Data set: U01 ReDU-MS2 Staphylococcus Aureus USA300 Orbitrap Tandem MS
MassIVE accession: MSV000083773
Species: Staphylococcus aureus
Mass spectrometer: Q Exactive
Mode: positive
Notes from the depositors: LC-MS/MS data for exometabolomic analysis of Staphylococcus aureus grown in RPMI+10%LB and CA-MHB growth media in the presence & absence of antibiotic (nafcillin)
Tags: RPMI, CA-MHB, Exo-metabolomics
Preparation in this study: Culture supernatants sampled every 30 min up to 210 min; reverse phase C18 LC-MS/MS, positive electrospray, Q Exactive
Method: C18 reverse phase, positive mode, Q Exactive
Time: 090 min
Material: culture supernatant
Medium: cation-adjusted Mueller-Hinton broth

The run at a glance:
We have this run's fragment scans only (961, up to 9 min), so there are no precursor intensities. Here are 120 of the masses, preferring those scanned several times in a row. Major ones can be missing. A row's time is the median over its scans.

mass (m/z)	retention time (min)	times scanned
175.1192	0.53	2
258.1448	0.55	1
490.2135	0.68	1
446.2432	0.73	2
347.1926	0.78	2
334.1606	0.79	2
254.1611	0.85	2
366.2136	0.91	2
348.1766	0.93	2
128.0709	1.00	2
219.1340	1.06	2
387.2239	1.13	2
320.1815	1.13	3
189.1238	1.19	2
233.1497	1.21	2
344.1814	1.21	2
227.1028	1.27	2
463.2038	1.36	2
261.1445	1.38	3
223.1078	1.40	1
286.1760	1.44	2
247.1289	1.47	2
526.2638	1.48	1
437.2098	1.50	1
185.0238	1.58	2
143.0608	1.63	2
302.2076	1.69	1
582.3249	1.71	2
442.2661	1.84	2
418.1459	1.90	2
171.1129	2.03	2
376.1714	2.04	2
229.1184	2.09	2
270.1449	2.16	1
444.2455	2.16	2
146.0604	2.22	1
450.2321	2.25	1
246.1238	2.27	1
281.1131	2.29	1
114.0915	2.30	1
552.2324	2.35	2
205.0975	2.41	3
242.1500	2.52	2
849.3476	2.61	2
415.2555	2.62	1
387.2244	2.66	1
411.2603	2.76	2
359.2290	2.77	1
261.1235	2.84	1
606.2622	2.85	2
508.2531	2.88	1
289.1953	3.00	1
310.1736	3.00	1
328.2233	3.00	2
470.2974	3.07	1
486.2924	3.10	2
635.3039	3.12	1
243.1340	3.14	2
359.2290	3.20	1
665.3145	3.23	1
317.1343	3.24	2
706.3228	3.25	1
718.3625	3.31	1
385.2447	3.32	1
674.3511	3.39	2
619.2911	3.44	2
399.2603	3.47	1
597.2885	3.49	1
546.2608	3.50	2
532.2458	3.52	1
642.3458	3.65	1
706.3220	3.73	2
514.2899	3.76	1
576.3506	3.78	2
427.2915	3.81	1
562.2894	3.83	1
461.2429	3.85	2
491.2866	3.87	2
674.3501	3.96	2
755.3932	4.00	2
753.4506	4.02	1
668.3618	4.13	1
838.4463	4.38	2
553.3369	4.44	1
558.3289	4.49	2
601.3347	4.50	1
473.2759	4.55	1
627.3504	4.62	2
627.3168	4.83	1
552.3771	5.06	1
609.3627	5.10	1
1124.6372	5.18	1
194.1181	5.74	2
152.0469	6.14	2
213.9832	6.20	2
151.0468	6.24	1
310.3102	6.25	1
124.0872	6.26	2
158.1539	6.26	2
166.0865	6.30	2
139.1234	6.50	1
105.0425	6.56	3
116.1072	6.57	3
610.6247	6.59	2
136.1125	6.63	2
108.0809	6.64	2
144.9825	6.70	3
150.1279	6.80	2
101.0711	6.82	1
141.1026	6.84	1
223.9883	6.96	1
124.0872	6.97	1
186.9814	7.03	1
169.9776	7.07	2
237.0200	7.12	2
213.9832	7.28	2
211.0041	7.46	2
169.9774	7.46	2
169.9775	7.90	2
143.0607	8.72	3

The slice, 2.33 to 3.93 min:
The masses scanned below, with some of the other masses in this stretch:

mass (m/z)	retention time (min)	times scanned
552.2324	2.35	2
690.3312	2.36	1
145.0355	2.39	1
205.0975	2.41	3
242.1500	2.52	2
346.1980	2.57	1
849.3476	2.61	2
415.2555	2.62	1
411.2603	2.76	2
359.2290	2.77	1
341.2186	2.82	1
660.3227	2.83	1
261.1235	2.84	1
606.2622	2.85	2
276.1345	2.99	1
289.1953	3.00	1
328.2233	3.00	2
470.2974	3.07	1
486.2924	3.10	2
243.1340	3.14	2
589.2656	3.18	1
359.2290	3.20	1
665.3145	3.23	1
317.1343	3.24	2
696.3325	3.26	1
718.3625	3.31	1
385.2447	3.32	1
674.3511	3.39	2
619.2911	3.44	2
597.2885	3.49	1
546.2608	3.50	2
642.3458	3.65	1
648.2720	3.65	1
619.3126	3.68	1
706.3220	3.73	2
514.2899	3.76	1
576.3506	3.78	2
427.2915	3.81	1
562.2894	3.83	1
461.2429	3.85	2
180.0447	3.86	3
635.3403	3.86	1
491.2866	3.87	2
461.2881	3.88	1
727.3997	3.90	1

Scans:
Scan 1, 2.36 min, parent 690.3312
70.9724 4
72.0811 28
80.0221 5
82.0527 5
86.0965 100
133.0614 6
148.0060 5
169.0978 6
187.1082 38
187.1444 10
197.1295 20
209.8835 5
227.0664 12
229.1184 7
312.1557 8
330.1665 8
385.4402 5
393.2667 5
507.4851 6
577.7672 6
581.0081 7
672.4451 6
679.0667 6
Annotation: Ion C28H48N7O13+, likely [M+H]+ of C28H47N7O13; structure open. A better scan would help confirm this.
Peaks:
  330.1665: C14H24N3O6+
  312.1557: C14H22N3O5+
  229.1184: C10H17N2O4+
  227.0664: C9H11N2O5+
  197.1295: C10H17N2O2+
  187.1444: C9H19N2O2+
  187.1082: C8H15N2O3+
  169.0978: C8H13N2O2+
  133.0614: C4H9N2O3+
  86.0965: C5H12N+
  72.0811: C4H10N+

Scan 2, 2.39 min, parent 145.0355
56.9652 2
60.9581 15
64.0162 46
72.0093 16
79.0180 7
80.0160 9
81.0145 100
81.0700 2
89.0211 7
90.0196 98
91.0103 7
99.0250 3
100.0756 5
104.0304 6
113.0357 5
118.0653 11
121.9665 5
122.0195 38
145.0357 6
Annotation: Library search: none. No formula scored well. By mass alone: 79.0180 C5H3O+.

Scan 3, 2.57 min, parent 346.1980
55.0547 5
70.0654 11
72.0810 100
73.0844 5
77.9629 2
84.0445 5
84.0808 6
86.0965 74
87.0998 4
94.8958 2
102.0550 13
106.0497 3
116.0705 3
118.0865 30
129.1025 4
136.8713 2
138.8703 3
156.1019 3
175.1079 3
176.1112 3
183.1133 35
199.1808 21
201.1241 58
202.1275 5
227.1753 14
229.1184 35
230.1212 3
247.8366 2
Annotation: Ion C15H28N3O6+, likely [M+H]+ of C15H27N3O6; structure open.
Ranked candidates for C15H27N3O6 [M+H]+:
  0.28 Val-Glu-Val, CC(C)C(N)C(=O)NC(CCC(=O)O)C(=O)NC(C(=O)O)C(C)C
  0.10 Glu-Val-Val, CC(C)C(NC(=O)C(NC(=O)C(N)CCC(=O)O)C(C)C)C(=O)O
  0.62 something else
Peaks:
  229.1184: C10H17N2O4+
  227.1753: C12H23N2O2+
  201.1241: C9H17N2O3+
  199.1808: C11H23N2O+
  183.1133: C9H15N2O2+
  129.1025: C6H13N2O+
  118.0865: C5H12NO2+
  102.0550: C4H8NO2+
  86.0965: C5H12N+
  84.0808: C5H10N+
  84.0445: C4H6NO+
  72.0810: C4H10N+
  70.0654: C4H8N+
  55.0547: C4H7+

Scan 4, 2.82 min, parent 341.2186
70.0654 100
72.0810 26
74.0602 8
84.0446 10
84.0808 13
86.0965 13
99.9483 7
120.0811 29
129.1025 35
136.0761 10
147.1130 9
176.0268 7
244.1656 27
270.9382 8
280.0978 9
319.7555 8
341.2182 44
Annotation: [M+H]+ of C16H28N4O4; a weak lead is prolylprolyllysine, NCCCCC(NC(=O)C1CCCN1C(=O)C1CCCN1)C(=O)O or something close to it. Likely class: Polypeptides.
Peaks:
  341.2182: C16H29N4O4+ precursor
  244.1656: C11H22N3O3+
  147.1130: C6H15N2O2+
  136.0761: C8H10NO+
  129.1025: C6H13N2O+
  120.0811: C8H10N+
  86.0965: C5H12N+
  84.0808: C5H10N+
  84.0446: C4H6NO+
  74.0602: C3H8NO+
  72.0810: C4H10N+
  70.0654: C4H8N+

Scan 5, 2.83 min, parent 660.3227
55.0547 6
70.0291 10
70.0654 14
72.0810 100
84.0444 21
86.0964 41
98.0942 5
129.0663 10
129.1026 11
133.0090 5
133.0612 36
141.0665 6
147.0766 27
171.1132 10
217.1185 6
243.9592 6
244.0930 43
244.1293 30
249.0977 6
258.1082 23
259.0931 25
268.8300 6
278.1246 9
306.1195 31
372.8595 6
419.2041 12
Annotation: Ion C27H46N7O12+, likely [M+H]+ of C27H45N7O12; structure open. A better scan would help confirm this.
Peaks:
  259.0931: C10H15N2O6+
  258.1082: C10H16N3O5+
  244.1293: C10H18N3O4+
  244.0930: C9H14N3O5+
  217.1185: C9H17N2O4+
  171.1132: C8H15N2O2+
  147.0766: C5H11N2O3+
  141.0665: C6H9N2O2+
  133.0612: C4H9N2O3+
  129.1026: C6H13N2O+
  129.0663: C5H9N2O2+
  86.0964: C5H12N+
  84.0444: C4H6NO+
  72.0810: C4H10N+
  70.0654: C4H8N+
  70.0291: C3H4NO+
  55.0547: C4H7+

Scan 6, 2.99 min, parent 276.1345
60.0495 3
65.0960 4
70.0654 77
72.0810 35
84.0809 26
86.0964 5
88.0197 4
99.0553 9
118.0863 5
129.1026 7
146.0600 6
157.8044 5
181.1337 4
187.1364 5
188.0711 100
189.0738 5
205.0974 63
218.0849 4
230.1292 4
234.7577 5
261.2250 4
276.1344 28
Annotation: [M+H]+ of C14H17N3O3; a weak lead is Alanyl-tryptophan, CC(N)C(=O)NC(Cc1c[nH]c2ccccc12)C(=O)O or something close to it. Likely class: Carboxylic acids and derivatives.
Peaks:
  276.1344: C14H18N3O3+ precursor
  230.1292: C13H16N3O+
  205.0974: C11H13N2O2+
  188.0711: C11H10NO2+
  146.0600: C9H8NO+
  129.1026: C6H13N2O+
  118.0863: C5H12NO2+
  99.0553: C4H7N2O+
  86.0964: C5H12N+
  84.0809: C5H10N+
  72.0810: C4H10N+
  70.0654: C4H8N+

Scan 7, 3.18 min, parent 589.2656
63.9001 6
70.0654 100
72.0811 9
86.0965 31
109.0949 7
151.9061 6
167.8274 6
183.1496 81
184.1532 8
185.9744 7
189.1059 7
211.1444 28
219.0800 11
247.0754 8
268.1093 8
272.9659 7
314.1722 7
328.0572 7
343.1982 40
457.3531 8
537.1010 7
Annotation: Ion C24H41N6O9S+, likely [M+H]+ of C24H40N6O9S; structure open.
Peaks:
  343.1982: C15H27N4O5+
  328.0572: C7H14N5O8S+
  314.1722: C14H24N3O5+
  211.1444: C11H19N2O2+
  189.1059: C8H17N2OS+
  183.1496: C10H19N2O+
  86.0965: C5H12N+
  72.0811: C4H10N+
  70.0654: C4H8N+

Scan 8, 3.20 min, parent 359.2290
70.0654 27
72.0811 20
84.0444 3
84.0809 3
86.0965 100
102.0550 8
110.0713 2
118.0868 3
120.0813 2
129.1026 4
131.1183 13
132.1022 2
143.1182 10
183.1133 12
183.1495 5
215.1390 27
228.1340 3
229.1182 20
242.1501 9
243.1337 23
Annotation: [M+H]+ of C16H30N4O5; a weak lead is Ile-Gln-Val, CCC(C)C(N)C(=O)NC(CCC(N)=O)C(=O)NC(C(=O)O)C(C)C or something close to it.
Ranked candidates for C16H30N4O5 [M+H]+:
  0.38 Ile-Gln-Val, CCC(C)C(N)C(=O)NC(CCC(N)=O)C(=O)NC(C(=O)O)C(C)C
  0.11 Leu-Gln-Val, CC(C)CC(N)C(=O)NC(CCC(N)=O)C(=O)NC(C(=O)O)C(C)C
  0.51 something else
Peaks:
  243.1337: C11H19N2O4+
  242.1501: C11H20N3O3+
  229.1182: C10H17N2O4+
  215.1390: C10H19N2O3+
  183.1495: C10H19N2O+
  183.1133: C9H15N2O2+
  143.1182: C7H15N2O+
  131.1183: C6H15N2O+
  102.0550: C4H8NO2+
  86.0965: C5H12N+
  72.0811: C4H10N+
  70.0654: C4H8N+

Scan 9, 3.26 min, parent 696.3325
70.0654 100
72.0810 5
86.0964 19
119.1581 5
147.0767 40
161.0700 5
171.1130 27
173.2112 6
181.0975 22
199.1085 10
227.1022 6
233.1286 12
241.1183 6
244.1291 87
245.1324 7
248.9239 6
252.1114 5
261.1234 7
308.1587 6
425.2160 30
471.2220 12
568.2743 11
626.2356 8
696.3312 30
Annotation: [M+Na]+ of C32H47N7O9; a weak lead is CC(N)C(=O)NC(C(=O)N1CCCC1C(=O)NC(Cc1ccc(O)cc1)C(=O)N1CCCC1C(=O)NC(CCC(N)=O)C(=O)O)C(C)C or something close to it. This ion alone may not settle the call.
Peaks:
  696.3312: C32H47N7NaO9+ precursor
  308.1587: C13H23N3NaO4+
  261.1234: C14H17N2O3+
  252.1114: C13H15N3NaO+
  233.1286: C13H17N2O2+
  199.1085: C9H15N2O3+
  181.0975: C9H13N2O2+
  171.1130: C8H15N2O2+
  147.0767: C5H11N2O3+
  86.0964: C5H12N+
  72.0810: C4H10N+
  70.0654: C4H8N+

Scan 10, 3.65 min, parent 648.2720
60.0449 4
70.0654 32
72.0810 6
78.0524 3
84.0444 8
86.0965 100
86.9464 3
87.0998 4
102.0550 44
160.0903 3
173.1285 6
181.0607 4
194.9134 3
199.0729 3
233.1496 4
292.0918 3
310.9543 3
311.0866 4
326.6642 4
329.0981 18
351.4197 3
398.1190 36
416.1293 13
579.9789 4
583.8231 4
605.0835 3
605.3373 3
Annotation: Ion C26H42N5O14+, likely [M+H]+ of C26H41N5O14; structure open.
Peaks:
  398.1190: C16H20N3O9+
  329.0981: C13H17N2O8+
  181.0607: C8H9N2O3+
  173.1285: C8H17N2O2+
  102.0550: C4H8NO2+
  86.0965: C5H12N+
  84.0444: C4H6NO+
  72.0810: C4H10N+
  70.0654: C4H8N+
  60.0449: C2H6NO+

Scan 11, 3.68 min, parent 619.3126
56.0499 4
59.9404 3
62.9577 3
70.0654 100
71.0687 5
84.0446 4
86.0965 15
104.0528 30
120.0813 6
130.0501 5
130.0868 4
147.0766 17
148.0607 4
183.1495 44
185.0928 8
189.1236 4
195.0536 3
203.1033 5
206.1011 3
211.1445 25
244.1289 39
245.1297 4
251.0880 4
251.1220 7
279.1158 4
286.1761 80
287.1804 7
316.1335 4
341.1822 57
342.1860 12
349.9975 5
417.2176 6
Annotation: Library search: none. Tentative formulas, best first: C34H43N4O7+ 0.17. By mass alone: 147.0766 C5H11N2O3+, 130.0501 C5H8NO3+, 120.0813 C8H10N+, 86.0965 C5H12N+, 70.0654 C4H8N+. Often a marker: 86.0965 (leucine or isoleucine immonium), 70.0654 (proline immonium); isomers are possible.

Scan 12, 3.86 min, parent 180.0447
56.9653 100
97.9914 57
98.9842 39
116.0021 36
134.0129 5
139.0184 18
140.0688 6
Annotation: Probably not a sample metabolite as such: calcium adduct ion, CaC6H10N3O+.

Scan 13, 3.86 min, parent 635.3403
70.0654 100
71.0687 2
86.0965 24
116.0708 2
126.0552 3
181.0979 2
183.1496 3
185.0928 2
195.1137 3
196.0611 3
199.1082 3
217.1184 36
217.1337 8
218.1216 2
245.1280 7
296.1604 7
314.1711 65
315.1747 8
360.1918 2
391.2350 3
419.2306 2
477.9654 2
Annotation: Ion C30H47N6O9+, likely [M+H]+ of C30H46N6O9; structure open.
Ranked candidates for C30H46N6O9 [M+H]+:
  0.12 CC(C)CC(NC(=O)C1CCCN1C(=O)C1CCC(=O)N1)C(=O)N1CCCC1C(=O)N1CCCC1C(=O)NC(C(=O)O)C(C)O (in silico)
  0.88 something else
Peaks:
  314.1711: C14H24N3O5+
  296.1604: C14H22N3O4+
  245.1280: C14H17N2O2+
  217.1337: C13H17N2O+
  217.1184: C9H17N2O4+
  86.0965: C5H12N+
  70.0654: C4H8N+

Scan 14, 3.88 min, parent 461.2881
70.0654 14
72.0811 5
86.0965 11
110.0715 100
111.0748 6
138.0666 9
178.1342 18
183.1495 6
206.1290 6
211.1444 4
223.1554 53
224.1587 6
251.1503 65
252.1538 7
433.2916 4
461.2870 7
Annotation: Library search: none. No formula scored well. By mass alone: 138.0666 C6H8N3O+, 110.0715 C5H8N3+, 86.0965 C5H12N+, 72.0811 C4H10N+, 70.0654 C4H8N+. Often a marker: 110.0715 (histidine immonium); isomers are possible.

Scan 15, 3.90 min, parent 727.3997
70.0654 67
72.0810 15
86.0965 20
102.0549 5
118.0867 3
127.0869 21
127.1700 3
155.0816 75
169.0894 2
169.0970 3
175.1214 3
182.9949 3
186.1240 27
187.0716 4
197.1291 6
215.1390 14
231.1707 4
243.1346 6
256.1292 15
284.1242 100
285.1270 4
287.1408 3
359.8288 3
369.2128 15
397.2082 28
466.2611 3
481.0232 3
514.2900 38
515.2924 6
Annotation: Best ion formula, uncertain: C32H55N8O11+.
Peaks:
  284.1242: C12H18N3O5+
  256.1292: C11H18N3O4+
  243.1346: C11H19N2O4+
  215.1390: C10H19N2O3+
  197.1291: C10H17N2O2+
  187.0716: C7H11N2O4+
  186.1240: C8H16N3O2+
  155.0816: C7H11N2O2+
  127.0869: C6H11N2O+
  102.0549: C4H8NO2+
  86.0965: C5H12N+
  72.0810: C4H10N+
  70.0654: C4H8N+

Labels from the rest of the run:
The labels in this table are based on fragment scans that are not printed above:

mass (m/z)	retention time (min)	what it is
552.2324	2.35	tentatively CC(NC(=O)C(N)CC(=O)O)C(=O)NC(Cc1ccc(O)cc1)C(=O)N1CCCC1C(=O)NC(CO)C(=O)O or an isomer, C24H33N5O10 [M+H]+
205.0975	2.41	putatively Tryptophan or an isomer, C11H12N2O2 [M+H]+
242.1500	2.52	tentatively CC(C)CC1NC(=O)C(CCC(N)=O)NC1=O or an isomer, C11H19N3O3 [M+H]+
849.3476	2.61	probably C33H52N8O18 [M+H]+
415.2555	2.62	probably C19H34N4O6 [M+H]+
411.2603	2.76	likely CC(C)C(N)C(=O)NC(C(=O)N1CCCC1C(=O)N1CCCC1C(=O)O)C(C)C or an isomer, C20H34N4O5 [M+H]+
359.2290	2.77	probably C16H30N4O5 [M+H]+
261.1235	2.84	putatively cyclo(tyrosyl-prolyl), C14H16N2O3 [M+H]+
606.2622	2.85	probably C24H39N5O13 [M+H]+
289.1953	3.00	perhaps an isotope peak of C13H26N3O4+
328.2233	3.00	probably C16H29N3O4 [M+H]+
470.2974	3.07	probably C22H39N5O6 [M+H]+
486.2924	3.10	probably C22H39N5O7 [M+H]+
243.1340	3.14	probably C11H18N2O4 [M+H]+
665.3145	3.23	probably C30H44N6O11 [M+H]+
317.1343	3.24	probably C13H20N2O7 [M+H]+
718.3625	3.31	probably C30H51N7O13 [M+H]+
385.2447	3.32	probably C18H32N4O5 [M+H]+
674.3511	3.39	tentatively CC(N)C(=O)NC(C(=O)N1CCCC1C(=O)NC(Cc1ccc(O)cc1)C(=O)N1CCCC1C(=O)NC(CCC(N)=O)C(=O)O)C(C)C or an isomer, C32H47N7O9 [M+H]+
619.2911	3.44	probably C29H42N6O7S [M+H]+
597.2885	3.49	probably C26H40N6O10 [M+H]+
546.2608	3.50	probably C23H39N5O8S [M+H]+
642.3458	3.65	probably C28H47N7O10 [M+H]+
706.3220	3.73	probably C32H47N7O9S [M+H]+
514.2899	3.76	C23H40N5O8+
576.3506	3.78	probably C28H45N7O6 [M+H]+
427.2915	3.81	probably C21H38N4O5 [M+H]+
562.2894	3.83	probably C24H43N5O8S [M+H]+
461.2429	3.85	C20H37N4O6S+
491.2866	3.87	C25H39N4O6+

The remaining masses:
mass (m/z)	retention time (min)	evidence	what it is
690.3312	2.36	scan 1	probably C28H47N7O13 [M+H]+
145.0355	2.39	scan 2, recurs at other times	no label (perhaps background, or a peak's tail)
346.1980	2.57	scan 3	probably C15H27N3O6 [M+H]+
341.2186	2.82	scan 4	tentatively prolylprolyllysine or an isomer, C16H28N4O4 [M+H]+
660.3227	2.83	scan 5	probably C27H45N7O12 [M+H]+
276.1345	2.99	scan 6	tentatively Alanyl-tryptophan or an isomer, C14H17N3O3 [M+H]+
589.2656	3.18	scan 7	probably C24H40N6O9S [M+H]+
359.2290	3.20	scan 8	tentatively Ile-Gln-Val or an isomer, C16H30N4O5 [M+H]+
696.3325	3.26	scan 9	tentatively CC(N)C(=O)NC(C(=O)N1CCCC1C(=O)NC(Cc1ccc(O)cc1)C(=O)N1CCCC1C(=O)NC(CCC(N)=O)C(=O)O)C(C)C or an isomer, C32H47N7O9 [M+Na]+
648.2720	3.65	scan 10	probably C26H41N5O14 [M+H]+
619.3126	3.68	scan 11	no label
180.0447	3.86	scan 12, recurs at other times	probably a calcium adduct ion (perhaps background, or a peak's tail)
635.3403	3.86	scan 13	probably C30H46N6O9 [M+H]+
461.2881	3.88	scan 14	no label
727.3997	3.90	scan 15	tentatively C32H55N8O11+